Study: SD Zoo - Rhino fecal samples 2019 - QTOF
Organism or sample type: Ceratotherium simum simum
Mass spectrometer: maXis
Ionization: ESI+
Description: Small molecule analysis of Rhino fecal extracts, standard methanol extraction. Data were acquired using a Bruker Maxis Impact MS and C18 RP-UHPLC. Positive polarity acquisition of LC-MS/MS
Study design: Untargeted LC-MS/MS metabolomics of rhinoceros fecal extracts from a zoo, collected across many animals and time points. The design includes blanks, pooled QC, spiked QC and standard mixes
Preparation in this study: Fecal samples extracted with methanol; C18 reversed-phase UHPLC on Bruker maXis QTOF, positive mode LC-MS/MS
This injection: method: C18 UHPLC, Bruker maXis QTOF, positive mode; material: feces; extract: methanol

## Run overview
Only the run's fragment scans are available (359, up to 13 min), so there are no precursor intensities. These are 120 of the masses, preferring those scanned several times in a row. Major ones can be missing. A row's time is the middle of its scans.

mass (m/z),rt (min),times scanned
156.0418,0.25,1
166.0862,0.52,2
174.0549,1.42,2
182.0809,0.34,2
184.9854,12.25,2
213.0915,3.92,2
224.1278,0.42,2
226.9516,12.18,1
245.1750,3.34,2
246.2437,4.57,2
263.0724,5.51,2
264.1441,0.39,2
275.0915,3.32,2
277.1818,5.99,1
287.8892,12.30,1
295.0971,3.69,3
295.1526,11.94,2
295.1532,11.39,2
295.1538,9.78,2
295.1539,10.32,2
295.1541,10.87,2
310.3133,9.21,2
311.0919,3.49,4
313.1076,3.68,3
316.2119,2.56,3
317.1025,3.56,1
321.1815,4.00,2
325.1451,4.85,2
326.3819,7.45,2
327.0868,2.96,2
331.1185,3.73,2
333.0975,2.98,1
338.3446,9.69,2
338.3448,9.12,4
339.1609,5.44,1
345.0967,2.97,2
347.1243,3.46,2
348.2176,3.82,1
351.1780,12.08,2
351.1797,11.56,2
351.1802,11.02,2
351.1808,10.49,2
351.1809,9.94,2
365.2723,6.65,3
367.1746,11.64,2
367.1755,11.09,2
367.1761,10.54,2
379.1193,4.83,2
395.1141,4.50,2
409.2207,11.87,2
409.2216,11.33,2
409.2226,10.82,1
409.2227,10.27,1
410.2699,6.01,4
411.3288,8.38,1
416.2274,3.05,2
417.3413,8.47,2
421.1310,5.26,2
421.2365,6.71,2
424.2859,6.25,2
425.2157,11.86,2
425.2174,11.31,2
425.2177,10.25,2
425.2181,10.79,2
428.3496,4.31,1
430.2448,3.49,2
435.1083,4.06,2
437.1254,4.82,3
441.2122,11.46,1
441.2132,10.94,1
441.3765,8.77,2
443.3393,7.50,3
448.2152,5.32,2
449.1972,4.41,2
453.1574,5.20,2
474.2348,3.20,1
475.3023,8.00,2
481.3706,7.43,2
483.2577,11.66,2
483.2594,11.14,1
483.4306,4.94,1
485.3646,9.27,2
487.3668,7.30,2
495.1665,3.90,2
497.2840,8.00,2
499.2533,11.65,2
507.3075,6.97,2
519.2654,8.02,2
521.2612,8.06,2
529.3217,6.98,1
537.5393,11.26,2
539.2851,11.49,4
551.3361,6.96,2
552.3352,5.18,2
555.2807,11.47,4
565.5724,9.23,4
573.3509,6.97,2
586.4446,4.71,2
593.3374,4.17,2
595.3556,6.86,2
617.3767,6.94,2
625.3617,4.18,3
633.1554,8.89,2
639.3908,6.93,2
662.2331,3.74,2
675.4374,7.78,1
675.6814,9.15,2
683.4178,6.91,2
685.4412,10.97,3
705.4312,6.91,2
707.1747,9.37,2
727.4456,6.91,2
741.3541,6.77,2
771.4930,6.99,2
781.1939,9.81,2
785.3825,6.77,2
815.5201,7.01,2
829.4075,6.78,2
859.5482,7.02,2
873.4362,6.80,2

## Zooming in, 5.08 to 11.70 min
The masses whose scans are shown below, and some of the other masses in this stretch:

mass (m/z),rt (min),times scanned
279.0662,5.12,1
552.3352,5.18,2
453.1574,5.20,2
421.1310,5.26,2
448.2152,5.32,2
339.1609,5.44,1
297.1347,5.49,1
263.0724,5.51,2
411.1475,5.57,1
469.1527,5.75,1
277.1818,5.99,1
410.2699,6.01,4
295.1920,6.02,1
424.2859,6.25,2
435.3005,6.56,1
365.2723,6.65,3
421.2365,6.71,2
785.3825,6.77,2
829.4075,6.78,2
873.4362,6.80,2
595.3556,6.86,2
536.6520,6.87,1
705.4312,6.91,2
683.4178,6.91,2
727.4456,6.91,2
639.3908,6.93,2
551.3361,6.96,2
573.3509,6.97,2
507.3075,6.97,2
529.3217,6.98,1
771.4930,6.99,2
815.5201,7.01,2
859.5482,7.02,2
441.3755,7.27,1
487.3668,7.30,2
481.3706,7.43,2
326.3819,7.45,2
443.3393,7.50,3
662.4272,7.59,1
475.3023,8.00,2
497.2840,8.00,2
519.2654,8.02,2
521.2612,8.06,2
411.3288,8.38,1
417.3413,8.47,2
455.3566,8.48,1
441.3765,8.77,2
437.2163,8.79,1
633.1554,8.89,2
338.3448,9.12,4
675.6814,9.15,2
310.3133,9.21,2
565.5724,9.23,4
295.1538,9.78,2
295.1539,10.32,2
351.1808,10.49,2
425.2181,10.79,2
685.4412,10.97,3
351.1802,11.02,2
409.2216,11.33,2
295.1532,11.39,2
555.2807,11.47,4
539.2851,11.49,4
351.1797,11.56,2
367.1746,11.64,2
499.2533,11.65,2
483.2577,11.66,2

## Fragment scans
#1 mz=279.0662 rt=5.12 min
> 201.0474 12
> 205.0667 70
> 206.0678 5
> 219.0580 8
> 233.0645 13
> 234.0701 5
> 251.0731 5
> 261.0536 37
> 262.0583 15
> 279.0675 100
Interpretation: Tentative composition C17H11O4+.
Fragment ions: m/z 279.0675 precursor; m/z 261.0536 C17H9O3+ (loss of H2O); m/z 251.0731 C16H11O3+ (loss of CO); m/z 205.0667 C15H9O+ (loss of C2H2O3)

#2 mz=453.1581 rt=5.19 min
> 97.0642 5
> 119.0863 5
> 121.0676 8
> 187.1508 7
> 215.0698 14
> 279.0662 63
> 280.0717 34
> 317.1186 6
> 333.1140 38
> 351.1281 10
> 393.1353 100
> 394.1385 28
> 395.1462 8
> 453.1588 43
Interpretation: Likely formula C25H24O8 ([M+H]+, ion C25H25O8+). Class: Flavonoids.
Fragment ions: m/z 453.1588 precursor; m/z 395.1462 C23H23O6+ (loss of C2H2O2); m/z 393.1353 C23H21O6+ (loss of C2H4O2); m/z 333.1140 C21H17O4+; m/z 317.1186 C21H17O3+; m/z 279.0662 C17H11O4+; m/z 215.0698 C13H11O3+; m/z 187.1508 C14H19+; m/z 119.0863 C9H11+; m/z 97.0642 C6H9O+

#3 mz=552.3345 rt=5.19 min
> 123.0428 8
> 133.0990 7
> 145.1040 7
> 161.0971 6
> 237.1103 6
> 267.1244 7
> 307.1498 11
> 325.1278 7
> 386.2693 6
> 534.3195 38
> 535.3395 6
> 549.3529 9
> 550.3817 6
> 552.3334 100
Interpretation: Tentative composition C33H46NO6+. A better scan would help confirm this.
Fragment ions: m/z 552.3334 precursor; m/z 534.3195 C33H44NO5+ (loss of H2O); m/z 386.2693 C24H36NO3+; m/z 267.1244 C14H19O5+; m/z 237.1103 C13H17O4+; m/z 161.0971 C11H13O+

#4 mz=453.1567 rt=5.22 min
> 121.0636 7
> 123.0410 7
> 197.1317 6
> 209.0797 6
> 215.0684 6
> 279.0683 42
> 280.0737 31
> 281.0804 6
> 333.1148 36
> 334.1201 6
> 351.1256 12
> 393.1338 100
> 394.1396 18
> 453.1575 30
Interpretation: Likely formula C25H24O8 ([M+H]+, ion C25H25O8+). Class: Flavonoids.
Fragment ions: m/z 453.1575 precursor; m/z 393.1338 C23H21O6+ (loss of C2H4O2); m/z 351.1256 C21H19O5+; m/z 333.1148 C21H17O4+; m/z 281.0804 C17H13O4+; m/z 279.0683 C17H11O4+; m/z 215.0684 C13H11O3+; m/z 209.0797 C11H13O4+; m/z 197.1317 C15H17+; m/z 121.0636 C8H9O+

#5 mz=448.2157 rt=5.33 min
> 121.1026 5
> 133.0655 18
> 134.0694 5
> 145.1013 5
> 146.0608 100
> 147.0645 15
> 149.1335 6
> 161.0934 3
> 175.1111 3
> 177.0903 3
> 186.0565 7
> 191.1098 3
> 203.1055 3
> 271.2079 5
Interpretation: Tentative composition C27H30NO5+. A better scan would help confirm this.
Fragment ions: m/z 186.0565 C11H8NO2+; m/z 149.1335 C11H17+; m/z 146.0608 C9H8NO+; m/z 145.1013 C11H13+; m/z 133.0655 C9H9O+; m/z 121.1026 C9H13+

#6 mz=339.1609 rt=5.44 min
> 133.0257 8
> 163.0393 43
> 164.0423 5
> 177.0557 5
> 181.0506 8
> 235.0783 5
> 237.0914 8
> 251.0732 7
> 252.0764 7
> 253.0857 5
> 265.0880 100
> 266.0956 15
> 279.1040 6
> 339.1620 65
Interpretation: Tentative composition C21H23O4+.
Fragment ions: m/z 279.1040 C18H15O3+ (loss of C3H8O); m/z 265.0880 C17H13O3+ (loss of C4H10O); m/z 253.0857 C16H13O3+ (loss of C5H10O); m/z 251.0732 C16H11O3+ (loss of C5H12O); m/z 237.0914 C16H13O2+; m/z 235.0783 C16H11O2+; m/z 181.0506 C9H9O4+; m/z 177.0557 C10H9O3+; m/z 163.0393 C9H7O3+

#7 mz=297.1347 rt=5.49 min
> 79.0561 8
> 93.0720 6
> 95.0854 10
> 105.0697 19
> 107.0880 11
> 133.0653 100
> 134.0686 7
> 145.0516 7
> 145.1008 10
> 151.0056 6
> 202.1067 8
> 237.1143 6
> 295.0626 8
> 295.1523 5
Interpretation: Likely formula C15H20O6 ([M+H]+, ion C15H21O6+). A better scan would help confirm this.
Fragment ions: m/z 237.1143 C13H17O4+ (loss of C2H4O2); m/z 145.1008 C11H13+; m/z 145.0516 C6H9O4+; m/z 133.0653 C9H9O+; m/z 105.0697 C8H9+; m/z 95.0854 C7H11+; m/z 93.0720 C7H9+; m/z 79.0561 C6H7+

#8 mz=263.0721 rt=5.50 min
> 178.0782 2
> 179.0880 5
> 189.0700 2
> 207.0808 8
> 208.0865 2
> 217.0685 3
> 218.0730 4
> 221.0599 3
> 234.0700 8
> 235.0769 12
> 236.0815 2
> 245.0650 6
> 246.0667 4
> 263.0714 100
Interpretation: Ion formula C17H11O3+; adduct and structure open.
Fragment ions: m/z 263.0714 precursor; m/z 235.0769 C16H11O2+ (loss of CO); m/z 221.0599 C15H9O2+ (loss of C2H2O); m/z 207.0808 C15H11O+ (loss of C2O2); m/z 189.0700 C15H9+ (loss of C2H2O3); m/z 179.0880 C14H11+ (loss of C3O3)

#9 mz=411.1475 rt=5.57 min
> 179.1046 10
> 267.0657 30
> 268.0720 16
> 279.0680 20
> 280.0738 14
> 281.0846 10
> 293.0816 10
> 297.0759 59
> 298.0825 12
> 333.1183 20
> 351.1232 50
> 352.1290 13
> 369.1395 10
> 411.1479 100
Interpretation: Likely formula C23H22O7 ([M+H]+, ion C23H23O7+).
Fragment ions: m/z 411.1479 precursor; m/z 351.1232 C21H19O5+ (loss of C2H4O2); m/z 297.0759 C17H13O5+; m/z 293.0816 C18H13O4+; m/z 281.0846 C17H13O4+; m/z 279.0680 C17H11O4+; m/z 267.0657 C16H11O4+
Ranked candidates for C23H22O7 [M+H]+: 0.13 CC(=O)OC(C1COc2cc(O)c3c(=O)cc(-c4ccccc4)oc3c21)C(C)(C)O; 0.87 none of these

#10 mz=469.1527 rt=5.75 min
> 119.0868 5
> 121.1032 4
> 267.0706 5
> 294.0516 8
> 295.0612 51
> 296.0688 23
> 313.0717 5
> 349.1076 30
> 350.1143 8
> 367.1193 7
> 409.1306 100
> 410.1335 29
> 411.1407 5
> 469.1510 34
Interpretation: Likely formula C25H24O9 ([M+H]+, ion C25H25O9+).
Fragment ions: m/z 469.1510 precursor; m/z 411.1407 C23H23O7+ (loss of C2H2O2); m/z 409.1306 C23H21O7+ (loss of C2H4O2); m/z 367.1193 C21H19O6+; m/z 349.1076 C21H17O5+; m/z 313.0717 C17H13O6+; m/z 295.0612 C17H11O5+; m/z 267.0706 C9H15O9+; m/z 121.1032 C9H13+; m/z 119.0868 C9H11+
Ranked candidates for C25H24O9 [M+H]+: 0.08 CC(=O)OC(C1COc2cc(O)c3c(=O)cc(-c4cccc(O)c4)oc3c21)C(C)(C)OC(C)=O (in silico); 0.06 COc1c(-c2ccc(O)cc2)oc2c3c(ccc2c1=O)OC(C)(C)C(OC(C)=O)C3OC(C)=O; 0.86 none of these

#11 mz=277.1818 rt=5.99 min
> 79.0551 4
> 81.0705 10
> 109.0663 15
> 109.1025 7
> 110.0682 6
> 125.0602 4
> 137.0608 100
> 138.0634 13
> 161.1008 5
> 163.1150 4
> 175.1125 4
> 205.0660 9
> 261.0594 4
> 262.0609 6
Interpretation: Ion formula C17H25O3+; adduct and structure open.
Fragment ions: m/z 137.0608 C8H9O2+; m/z 125.0602 C7H9O2+; m/z 109.1025 C8H13+; m/z 109.0663 C7H9O+; m/z 81.0705 C6H9+

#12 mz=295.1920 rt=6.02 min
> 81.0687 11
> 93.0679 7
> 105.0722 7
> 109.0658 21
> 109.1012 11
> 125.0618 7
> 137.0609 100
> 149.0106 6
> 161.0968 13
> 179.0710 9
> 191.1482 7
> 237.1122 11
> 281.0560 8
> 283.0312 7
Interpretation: Likely formula C17H26O4 ([M+H]+, ion C17H27O4+).
Fragment ions: m/z 237.1122 C13H17O4+ (loss of C4H10); m/z 179.0710 C10H11O3+; m/z 161.0968 C11H13O+; m/z 137.0609 C8H9O2+; m/z 125.0618 C7H9O2+; m/z 109.1012 C8H13+; m/z 109.0658 C7H9O+; m/z 81.0687 C6H9+

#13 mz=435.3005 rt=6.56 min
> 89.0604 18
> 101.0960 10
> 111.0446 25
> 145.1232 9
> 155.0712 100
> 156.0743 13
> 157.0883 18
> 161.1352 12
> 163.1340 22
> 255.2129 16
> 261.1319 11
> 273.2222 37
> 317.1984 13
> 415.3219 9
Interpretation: Likely Bis[2-(2-butoxyethoxy)ethyl] hexandioate, CCCCOCCOCCOC(=O)CCCCC(=O)OCCOCCOCCCC or a close isomer (C22H42O8, [M+H]+).
Fragment ions: m/z 317.1984 C16H29O6+; m/z 273.2222 C19H29O+; m/z 261.1319 C12H21O6+; m/z 255.2129 C19H27+; m/z 163.1340 C8H19O3+; m/z 155.0712 C8H11O3+; m/z 145.1232 C8H17O2+; m/z 111.0446 C6H7O2+; m/z 101.0960 C6H13O+; m/z 89.0604 C4H9O2+
Ranked candidates for C22H42O8 [M+H]+: 0.36 Bis[2-(2-butoxyethoxy)ethyl] hexandioate, CCCCOCCOCCOC(=O)CCCCC(=O)OCCOCCOCCCC; 0.06 bis[2-[2-(2-methylpropoxy)ethoxy]ethyl] hexanedioate, CC(C)COCCOCCOC(=O)CCCCC(=O)OCCOCCOCC(C)C; 0.04 bis[2-(2-butoxyethoxy)ethyl] 2-methylpentanedioate, CCCCOCCOCCOC(=O)CCC(C)C(=O)OCCOCCOCCCC; 0.54 none of these

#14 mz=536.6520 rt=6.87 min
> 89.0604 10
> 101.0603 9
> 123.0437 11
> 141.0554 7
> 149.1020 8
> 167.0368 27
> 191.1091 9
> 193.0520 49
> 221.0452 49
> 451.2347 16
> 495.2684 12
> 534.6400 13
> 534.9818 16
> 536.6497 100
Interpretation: By mass alone: 89.0604 C4H9O2+. Often a marker: 89.0604 (polyethylene glycol unit); isomers are possible. Formula: undetermined. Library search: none.

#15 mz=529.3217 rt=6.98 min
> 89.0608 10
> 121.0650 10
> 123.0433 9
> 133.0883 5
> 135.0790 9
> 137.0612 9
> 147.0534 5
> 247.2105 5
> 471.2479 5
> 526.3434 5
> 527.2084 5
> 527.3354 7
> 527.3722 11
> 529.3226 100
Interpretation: Tentative composition C26H51NaO7P+. This ion alone may not settle the call.
Fragment ions: m/z 529.3226 precursor; m/z 471.2479 C22H41NaO7P+ (loss of C4H10); m/z 137.0612 C8H9O2+; m/z 121.0650 C8H9O+

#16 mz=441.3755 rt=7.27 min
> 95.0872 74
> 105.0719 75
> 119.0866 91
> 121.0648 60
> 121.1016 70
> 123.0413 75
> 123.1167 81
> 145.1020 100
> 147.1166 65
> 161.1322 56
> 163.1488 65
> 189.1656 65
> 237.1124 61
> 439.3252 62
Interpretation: Tentative composition C30H49O2+.
Fragment ions: m/z 189.1656 C14H21+; m/z 163.1488 C12H19+; m/z 161.1322 C12H17+; m/z 147.1166 C11H15+; m/z 145.1020 C11H13+; m/z 123.1167 C9H15+; m/z 121.1016 C9H13+; m/z 121.0648 C8H9O+; m/z 119.0866 C9H11+; m/z 105.0719 C8H9+; m/z 95.0872 C7H11+

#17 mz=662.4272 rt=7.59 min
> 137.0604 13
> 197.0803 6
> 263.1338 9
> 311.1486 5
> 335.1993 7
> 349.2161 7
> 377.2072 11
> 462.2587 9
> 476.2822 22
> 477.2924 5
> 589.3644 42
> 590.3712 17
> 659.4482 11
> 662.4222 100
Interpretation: Candidate ion formulas, none certain: C37H60NO9+ 0.10. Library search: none.

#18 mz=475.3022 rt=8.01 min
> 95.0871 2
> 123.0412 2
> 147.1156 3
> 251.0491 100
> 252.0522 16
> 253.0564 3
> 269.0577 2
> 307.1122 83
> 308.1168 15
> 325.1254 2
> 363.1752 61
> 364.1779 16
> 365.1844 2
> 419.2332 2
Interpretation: Likely formula C28H43O4P ([M+H]+, ion C28H44O4P+).

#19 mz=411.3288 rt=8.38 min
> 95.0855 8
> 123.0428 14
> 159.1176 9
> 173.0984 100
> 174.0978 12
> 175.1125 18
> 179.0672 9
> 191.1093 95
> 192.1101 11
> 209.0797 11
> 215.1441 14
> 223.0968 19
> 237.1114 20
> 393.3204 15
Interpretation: Ion formula C28H43O2+; adduct and structure open. A better scan would help confirm this.
Fragment ions: m/z 393.3204 C28H41O+ (loss of H2O); m/z 215.1441 C15H19O+; m/z 191.1093 C12H15O2+; m/z 175.1125 C12H15O+; m/z 173.0984 C12H13O+; m/z 159.1176 C12H15+; m/z 95.0855 C7H11+

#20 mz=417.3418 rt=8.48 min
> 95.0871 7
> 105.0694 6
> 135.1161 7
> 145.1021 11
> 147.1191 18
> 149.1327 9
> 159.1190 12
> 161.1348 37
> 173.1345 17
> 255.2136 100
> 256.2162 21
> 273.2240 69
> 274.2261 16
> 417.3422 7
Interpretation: [M+H]+ of C27H44O3; best candidate, uncertain: Tigogenin, CC1CCC2(OC1)OC1CC3C4CCC5CC(O)CCC5(C)C4CCC3(C)C1C2C. Class: Prenol lipids.
Fragment ions: m/z 417.3422 precursor; m/z 273.2240 C19H29O+; m/z 255.2136 C19H27+; m/z 173.1345 C13H17+; m/z 161.1348 C12H17+; m/z 159.1190 C12H15+; m/z 149.1327 C11H17+; m/z 147.1191 C11H15+; m/z 145.1021 C11H13+; m/z 135.1161 C10H15+; m/z 105.0694 C8H9+; m/z 95.0871 C7H11+
Ranked candidates for C27H44O3 [M+H]+: 0.56 Tigogenin, CC1CCC2(OC1)OC1CC3C4CCC5CC(O)CCC5(C)C4CCC3(C)C1C2C; 0.09 CC1CCC2(OC1)OC1CC3C4CCC5CCC(O)CC5(C)C4CCC3(C)C1C2C; 0.03 CC1=C(CCC(C)CO)OC2CC3C4CCC5CC(O)CCC5(C)C4CCC3(C)C12; 0.32 none of these

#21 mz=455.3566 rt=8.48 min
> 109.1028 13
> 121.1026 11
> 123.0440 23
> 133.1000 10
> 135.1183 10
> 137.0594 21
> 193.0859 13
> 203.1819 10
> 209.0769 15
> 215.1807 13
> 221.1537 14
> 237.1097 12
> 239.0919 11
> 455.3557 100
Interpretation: By mass alone: 135.1183 C10H15+, 121.1026 C9H13+, 109.1028 C8H13+. Formula: undetermined. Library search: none.

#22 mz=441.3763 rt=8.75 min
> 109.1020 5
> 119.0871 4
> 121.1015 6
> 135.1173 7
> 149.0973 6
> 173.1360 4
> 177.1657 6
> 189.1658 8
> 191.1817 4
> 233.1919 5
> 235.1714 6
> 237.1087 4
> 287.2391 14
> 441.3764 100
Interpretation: C30H48O2, [M+H]+: 11-oxo-alpha-amyrin or an isomer (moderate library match). CC1CCC2(C)CCC3(C)C(=CC(=O)C4C5(C)CCC(O)C(C)(C)C5CCC43C)C2C1C. Compound class: Lipids and lipid-like molecules > Prenol lipids.
Fragment ions: m/z 441.3764 precursor; m/z 287.2391 C20H31O+; m/z 235.1714 C15H23O2+; m/z 233.1919 C16H25O+; m/z 191.1817 C14H23+; m/z 189.1658 C14H21+; m/z 177.1657 C13H21+; m/z 149.0973 C10H13O+; m/z 135.1173 C10H15+; m/z 121.1015 C9H13+; m/z 119.0871 C9H11+; m/z 109.1020 C8H13+

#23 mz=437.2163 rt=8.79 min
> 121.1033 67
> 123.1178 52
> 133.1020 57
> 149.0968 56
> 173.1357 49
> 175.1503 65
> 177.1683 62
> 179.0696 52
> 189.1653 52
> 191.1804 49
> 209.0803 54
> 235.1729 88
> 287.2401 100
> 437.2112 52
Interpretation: By mass alone: 123.1178 C9H15+, 121.1033 C9H13+. Formula: undetermined. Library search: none.

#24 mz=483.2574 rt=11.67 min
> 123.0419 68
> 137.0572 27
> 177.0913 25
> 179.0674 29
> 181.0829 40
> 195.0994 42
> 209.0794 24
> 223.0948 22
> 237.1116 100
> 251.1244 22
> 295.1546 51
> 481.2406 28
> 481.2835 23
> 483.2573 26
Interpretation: Candidate ion formulas, none certain: C23H40NaO9+ 0.12. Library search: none.

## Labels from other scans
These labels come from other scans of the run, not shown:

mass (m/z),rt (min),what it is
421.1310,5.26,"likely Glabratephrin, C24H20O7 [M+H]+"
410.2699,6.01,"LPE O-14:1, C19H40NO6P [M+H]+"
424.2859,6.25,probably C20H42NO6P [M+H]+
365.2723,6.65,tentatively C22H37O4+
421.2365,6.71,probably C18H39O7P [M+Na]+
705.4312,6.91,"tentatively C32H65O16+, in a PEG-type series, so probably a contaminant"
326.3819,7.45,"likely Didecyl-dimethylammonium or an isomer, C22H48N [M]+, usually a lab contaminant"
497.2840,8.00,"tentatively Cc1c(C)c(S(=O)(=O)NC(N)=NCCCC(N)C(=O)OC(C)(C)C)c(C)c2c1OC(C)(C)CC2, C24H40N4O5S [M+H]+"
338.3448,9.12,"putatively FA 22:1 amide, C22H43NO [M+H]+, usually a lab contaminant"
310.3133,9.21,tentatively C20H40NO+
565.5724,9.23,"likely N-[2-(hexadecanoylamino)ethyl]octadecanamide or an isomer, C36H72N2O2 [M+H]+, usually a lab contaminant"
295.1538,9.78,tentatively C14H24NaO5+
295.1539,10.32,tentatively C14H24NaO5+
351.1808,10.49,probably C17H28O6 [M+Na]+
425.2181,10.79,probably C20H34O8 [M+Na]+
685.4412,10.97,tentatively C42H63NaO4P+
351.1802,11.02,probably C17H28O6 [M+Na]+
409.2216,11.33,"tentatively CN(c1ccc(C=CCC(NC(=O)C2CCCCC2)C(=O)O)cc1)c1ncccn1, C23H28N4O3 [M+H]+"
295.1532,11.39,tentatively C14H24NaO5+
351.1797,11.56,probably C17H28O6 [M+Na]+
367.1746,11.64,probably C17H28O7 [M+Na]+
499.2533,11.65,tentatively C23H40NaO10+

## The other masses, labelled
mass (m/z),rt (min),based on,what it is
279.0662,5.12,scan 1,tentatively C17H11O4+
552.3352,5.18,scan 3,tentatively C33H46NO6+
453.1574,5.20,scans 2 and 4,probably C25H24O8 [M+H]+
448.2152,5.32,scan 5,tentatively C27H30NO5+
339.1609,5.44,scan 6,tentatively C21H23O4+
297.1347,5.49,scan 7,probably C15H20O6 [M+H]+
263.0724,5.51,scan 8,C17H11O3+
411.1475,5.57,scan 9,probably C23H22O7 [M+H]+
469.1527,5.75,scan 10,probably C25H24O9 [M+H]+
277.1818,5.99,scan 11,C17H25O3+
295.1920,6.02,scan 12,probably C17H26O4 [M+H]+
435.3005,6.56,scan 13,"likely Bis[2-(2-butoxyethoxy)ethyl] hexandioate or an isomer, C22H42O8 [M+H]+, usually a lab contaminant"
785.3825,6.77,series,"likely a PEG-type polymer or detergent, one of a series with steps of C2H4O"
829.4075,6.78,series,"likely a PEG-type polymer or detergent, one of a series with steps of C2H4O"
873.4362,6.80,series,"likely a PEG-type polymer or detergent, one of a series with steps of C2H4O"
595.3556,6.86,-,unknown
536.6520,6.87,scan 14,unknown
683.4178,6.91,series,"likely a PEG-type polymer or detergent, one of a series with steps of C2H4O"
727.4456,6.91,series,"likely a PEG-type polymer or detergent, one of a series with steps of C2H4O"
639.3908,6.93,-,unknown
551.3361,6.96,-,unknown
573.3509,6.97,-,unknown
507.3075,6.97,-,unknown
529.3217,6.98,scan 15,tentatively C26H51NaO7P+
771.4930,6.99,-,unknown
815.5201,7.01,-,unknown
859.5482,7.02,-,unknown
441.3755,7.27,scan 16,tentatively C30H49O2+
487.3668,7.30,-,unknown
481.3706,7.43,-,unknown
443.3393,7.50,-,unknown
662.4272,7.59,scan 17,unknown
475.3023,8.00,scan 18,probably C28H43O4P [M+H]+
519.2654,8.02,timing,probably [M+Na]+ of the molecule that gives 497.2840 (C24H40N4O5S)
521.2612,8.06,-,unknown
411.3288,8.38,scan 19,probably C28H43O2+
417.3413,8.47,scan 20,"tentatively Tigogenin, C27H44O3 [M+H]+"
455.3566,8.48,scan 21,unknown
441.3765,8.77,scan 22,"tentatively 11-oxo-alpha-amyrin or an isomer, C30H48O2 [M+H]+"
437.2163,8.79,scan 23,unknown
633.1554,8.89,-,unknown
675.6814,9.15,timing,"probably [2M+H]+ of the molecule that gives 338.3448 (putatively FA 22:1 amide), usually a lab contaminant"
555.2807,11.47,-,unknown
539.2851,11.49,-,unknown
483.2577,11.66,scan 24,unknown

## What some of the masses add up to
- At 8.00 min, 2 masses probably come from one molecule, tentatively Cc1c(C)c(S(=O)(=O)NC(N)=NCCCC(N)C(=O)OC(C)(C)C)c(C)c2c1OC(C)(C)CC2 (C24H40N4O5S): 497.2840 [M+H]+ and 519.2654 [M+Na]+.
- At 9.12 min, 2 masses probably come from one molecule, putatively FA 22:1 amide (C22H43NO), usually a lab contaminant: 338.3448 [M+H]+ and 675.6814 [2M+H]+.